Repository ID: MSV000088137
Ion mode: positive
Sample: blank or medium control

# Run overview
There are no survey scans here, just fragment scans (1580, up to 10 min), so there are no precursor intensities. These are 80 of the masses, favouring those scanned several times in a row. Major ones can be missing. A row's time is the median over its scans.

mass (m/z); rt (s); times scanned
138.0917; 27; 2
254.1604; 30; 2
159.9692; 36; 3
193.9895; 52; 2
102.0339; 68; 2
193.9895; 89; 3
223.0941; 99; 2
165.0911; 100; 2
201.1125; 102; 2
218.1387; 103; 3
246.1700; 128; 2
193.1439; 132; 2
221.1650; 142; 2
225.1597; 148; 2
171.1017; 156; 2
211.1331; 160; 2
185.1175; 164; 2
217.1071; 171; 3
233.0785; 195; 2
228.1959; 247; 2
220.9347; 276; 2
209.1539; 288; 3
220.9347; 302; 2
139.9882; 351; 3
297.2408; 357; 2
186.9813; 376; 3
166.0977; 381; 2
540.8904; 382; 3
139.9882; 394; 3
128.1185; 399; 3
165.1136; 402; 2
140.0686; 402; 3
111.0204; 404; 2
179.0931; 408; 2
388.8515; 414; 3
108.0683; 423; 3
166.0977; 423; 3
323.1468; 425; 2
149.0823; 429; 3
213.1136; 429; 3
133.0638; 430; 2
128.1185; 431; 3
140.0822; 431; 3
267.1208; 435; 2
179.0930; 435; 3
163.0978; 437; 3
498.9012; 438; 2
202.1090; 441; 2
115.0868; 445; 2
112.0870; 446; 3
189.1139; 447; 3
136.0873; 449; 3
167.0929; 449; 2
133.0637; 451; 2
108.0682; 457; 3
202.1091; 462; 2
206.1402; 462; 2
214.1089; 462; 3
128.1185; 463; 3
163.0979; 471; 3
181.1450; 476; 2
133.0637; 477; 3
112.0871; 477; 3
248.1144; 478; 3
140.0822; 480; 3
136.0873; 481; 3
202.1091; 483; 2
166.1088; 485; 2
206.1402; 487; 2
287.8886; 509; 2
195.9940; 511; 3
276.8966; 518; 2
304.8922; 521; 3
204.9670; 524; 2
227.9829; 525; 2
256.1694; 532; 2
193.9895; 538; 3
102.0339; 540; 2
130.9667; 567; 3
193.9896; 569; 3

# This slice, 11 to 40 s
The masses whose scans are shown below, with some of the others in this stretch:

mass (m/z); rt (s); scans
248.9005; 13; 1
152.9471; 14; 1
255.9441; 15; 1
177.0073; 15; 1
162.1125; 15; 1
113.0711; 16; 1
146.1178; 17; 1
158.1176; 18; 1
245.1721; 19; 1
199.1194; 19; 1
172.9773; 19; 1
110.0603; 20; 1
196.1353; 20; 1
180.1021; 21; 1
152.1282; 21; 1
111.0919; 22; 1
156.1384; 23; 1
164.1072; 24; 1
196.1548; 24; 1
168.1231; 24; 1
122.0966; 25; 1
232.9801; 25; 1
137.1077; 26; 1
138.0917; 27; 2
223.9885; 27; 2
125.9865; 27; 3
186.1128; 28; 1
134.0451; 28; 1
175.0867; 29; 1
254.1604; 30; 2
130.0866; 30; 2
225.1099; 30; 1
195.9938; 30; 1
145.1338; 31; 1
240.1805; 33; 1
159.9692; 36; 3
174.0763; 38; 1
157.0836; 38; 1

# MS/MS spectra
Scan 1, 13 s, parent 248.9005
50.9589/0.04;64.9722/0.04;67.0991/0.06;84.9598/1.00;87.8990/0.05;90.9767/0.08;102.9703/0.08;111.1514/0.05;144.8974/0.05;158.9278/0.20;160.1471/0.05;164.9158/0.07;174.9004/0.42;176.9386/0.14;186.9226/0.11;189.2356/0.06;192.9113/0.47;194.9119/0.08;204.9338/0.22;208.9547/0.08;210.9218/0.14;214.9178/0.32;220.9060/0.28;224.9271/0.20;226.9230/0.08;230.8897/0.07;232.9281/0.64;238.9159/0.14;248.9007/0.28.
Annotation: Reads as inorganic or metal-containing ion.

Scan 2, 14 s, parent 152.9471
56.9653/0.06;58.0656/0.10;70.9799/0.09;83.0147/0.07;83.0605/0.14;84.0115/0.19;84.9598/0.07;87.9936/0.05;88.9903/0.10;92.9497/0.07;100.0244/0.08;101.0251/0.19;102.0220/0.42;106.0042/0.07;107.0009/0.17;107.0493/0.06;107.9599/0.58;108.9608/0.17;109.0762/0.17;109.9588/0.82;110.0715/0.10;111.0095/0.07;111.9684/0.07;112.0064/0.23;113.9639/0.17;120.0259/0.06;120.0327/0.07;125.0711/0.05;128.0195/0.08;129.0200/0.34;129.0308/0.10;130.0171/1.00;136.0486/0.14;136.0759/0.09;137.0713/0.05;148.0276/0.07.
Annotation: Unknown.

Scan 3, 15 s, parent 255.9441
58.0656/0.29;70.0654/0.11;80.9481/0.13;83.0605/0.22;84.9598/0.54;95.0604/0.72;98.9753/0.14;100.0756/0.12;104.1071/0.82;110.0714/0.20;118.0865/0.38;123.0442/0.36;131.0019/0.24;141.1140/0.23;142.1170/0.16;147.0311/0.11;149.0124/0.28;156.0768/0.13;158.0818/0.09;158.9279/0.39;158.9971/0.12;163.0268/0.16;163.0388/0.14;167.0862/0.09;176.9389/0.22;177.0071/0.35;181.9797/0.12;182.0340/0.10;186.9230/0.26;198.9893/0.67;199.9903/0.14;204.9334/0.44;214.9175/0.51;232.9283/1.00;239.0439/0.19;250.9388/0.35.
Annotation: No annotation.

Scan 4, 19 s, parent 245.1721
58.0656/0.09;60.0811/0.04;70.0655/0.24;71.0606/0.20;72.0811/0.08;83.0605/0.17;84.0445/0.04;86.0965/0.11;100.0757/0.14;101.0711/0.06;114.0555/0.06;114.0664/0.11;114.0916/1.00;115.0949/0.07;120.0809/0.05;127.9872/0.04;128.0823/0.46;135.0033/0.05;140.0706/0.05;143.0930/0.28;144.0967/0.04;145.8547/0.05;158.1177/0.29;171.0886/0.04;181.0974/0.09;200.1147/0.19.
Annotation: Precursor loses C2H7N to 200.1147. Fragments with one fitting formula: 120.0809 C8H10N+, 86.0965 C5H12N+, 83.0605 C4H7N2+, 72.0811 C4H10N+, 71.0606 C3H7N2+, 70.0655 C4H8N+, 58.0656 C3H8N+. Tentative formulas, best first: C9H21N6O2+ 0.11.

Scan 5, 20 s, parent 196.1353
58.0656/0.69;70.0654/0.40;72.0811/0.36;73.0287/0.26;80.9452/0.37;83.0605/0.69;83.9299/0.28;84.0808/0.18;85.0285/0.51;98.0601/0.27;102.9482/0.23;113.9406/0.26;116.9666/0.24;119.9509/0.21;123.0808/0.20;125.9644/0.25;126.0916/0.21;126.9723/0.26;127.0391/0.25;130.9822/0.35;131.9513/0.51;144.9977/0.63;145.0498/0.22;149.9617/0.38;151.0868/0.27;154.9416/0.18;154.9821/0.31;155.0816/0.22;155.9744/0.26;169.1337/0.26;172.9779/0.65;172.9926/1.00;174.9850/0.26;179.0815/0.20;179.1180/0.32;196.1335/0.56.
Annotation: Fragments with one fitting formula: 126.0916 C7H12NO+, 123.0808 C8H11O+, 73.0287 C3H5O2+, 72.0811 C4H10N+, 70.0654 C4H8N+, 58.0656 C3H8N+.

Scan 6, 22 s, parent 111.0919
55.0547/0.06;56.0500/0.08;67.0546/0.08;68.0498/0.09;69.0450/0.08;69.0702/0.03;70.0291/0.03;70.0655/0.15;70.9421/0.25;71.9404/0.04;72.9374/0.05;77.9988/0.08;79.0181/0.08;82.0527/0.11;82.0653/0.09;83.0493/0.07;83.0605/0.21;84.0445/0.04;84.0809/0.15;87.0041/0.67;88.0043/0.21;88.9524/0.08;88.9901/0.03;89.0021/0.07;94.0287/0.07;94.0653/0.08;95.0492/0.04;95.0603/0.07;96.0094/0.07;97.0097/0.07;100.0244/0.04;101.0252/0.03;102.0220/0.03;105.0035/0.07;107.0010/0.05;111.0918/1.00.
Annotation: Ion formula probably C6H11N2+.

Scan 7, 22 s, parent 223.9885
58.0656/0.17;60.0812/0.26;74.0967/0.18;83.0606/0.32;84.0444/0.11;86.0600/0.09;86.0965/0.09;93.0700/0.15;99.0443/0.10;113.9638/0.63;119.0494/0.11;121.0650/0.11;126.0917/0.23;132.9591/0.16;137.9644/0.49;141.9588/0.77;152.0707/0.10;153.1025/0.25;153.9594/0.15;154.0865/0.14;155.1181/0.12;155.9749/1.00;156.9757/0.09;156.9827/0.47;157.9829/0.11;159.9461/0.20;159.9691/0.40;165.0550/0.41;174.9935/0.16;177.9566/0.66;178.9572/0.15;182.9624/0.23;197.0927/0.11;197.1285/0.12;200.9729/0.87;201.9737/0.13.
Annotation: Reads as inorganic or metal-containing ion.

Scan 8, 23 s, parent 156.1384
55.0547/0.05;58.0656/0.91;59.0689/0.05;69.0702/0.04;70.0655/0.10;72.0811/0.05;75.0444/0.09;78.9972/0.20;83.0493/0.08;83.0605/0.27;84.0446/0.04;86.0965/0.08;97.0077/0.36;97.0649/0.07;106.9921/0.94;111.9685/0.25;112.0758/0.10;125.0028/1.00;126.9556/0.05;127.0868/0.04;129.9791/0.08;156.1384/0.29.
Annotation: C9H18NO+; most likely C9H17NO as [M+H]+. No structure assigned. Much of the strong signal is not assigned to this ion.

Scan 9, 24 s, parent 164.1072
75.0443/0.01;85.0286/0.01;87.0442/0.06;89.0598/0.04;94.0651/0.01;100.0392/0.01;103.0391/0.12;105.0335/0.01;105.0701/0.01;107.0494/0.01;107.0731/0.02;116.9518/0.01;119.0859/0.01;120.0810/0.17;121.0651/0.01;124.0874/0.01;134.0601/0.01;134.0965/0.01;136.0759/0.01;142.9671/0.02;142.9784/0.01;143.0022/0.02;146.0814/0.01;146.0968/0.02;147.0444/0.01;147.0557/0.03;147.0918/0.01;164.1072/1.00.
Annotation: C10H14NO+; most likely C10H13NO as [M+H]+. No structure assigned.

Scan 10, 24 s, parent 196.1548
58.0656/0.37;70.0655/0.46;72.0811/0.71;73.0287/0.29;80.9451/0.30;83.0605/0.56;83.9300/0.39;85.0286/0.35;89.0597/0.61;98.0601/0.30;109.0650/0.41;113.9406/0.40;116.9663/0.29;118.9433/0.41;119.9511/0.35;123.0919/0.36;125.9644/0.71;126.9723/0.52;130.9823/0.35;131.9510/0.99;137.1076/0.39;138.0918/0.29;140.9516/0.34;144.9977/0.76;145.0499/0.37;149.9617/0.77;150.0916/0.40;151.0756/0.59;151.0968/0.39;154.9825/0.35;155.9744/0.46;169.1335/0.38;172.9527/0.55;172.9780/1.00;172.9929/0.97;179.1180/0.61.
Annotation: Ion formula probably C8H22NO4+. The call may need more than this one scan. Much of the strong signal is not assigned to this ion.

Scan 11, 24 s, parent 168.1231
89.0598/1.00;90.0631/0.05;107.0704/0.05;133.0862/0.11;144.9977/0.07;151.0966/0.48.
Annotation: Likely Triethylene glycol, OCCOCCOCCO (C6H14O4, [M+NH4]+). Class: Organooxygen compounds.
Peak assignments:
89.0598: C4H9O2+ (*CCOCCO)
107.0704: C4H11O3+ (*OCCOCCO)
133.0862: C6H13O3+ (loss of H2O + NH3)
151.0966: C6H15O4+ (loss of NH3)
Structure candidates for C6H14O4 [M+NH4]+, most likely first:
Triethylene glycol, OCCOCCOCCO, p=0.79
other, p=0.21

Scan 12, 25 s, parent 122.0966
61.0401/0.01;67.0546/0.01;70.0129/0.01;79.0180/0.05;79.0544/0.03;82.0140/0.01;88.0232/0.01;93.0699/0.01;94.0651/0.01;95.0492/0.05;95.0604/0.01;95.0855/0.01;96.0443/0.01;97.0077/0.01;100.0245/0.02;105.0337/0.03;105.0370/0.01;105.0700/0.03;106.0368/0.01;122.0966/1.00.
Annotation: The ion is C8H12N+. A better scan would help confirm this.

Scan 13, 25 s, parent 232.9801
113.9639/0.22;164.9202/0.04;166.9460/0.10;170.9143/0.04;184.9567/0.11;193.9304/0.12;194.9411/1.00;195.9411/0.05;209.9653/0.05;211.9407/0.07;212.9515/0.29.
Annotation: Reads as inorganic or metal-containing ion.

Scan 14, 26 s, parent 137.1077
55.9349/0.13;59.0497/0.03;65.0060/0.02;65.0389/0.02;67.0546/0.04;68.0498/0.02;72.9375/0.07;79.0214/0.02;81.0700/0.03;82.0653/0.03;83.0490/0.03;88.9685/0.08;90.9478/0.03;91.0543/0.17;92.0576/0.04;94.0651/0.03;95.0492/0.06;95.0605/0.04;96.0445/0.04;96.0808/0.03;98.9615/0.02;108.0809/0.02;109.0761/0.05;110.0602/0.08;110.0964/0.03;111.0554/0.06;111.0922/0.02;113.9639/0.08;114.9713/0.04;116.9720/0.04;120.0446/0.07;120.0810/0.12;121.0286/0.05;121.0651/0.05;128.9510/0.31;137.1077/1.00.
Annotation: Ion formula probably C8H13N2+. The call may need more than this one scan.

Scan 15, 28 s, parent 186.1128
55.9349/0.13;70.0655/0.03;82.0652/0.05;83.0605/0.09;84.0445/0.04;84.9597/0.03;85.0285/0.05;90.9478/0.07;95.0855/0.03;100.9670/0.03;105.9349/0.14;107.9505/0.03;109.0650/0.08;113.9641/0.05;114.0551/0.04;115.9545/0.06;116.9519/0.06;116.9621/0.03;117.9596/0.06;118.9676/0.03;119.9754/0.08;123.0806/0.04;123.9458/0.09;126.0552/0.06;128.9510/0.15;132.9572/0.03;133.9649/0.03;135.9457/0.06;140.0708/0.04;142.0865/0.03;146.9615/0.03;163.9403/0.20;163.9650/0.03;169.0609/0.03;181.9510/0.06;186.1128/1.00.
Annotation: Ion formula probably C9H16NO3+. A better scan would help confirm this.

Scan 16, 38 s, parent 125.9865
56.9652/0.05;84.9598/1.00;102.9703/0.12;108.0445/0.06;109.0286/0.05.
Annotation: Reads as calcium adduct ion (CaC3H4NO2+).

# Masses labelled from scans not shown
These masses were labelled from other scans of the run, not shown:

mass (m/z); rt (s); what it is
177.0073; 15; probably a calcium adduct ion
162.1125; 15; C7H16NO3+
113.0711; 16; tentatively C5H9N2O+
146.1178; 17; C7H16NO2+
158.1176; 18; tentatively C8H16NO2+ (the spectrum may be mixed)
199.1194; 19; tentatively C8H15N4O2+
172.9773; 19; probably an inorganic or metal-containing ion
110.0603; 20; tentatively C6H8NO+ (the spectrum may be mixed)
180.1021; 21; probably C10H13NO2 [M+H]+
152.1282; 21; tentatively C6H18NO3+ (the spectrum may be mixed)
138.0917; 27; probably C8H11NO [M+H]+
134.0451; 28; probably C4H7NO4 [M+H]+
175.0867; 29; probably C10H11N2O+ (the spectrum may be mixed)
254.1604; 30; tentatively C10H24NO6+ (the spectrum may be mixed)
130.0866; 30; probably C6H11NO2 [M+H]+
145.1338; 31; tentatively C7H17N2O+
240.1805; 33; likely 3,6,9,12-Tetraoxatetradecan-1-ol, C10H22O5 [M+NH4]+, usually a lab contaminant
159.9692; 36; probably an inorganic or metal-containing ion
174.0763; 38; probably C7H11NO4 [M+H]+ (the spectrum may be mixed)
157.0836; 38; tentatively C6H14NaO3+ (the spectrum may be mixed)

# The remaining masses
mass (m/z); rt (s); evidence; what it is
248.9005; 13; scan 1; probably an inorganic or metal-containing ion
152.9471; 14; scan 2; unknown
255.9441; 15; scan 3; unknown
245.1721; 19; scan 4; unknown
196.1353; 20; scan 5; unknown
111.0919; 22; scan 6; tentatively C6H11N2+
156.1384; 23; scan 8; probably C9H17NO [M+H]+ (the spectrum may be mixed)
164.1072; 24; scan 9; probably C10H13NO [M+H]+
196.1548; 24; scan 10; tentatively C8H22NO4+ (the spectrum may be mixed)
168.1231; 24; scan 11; likely Triethylene glycol, C6H14O4 [M+NH4]+, usually a lab contaminant
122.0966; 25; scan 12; probably C8H12N+
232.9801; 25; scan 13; probably an inorganic or metal-containing ion
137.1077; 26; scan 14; tentatively C8H13N2+
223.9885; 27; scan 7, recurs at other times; probably an inorganic or metal-containing ion (perhaps background, or a peak's tail)
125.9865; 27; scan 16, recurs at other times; probably a calcium adduct ion (perhaps background, or a peak's tail)
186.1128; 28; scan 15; tentatively C9H16NO3+
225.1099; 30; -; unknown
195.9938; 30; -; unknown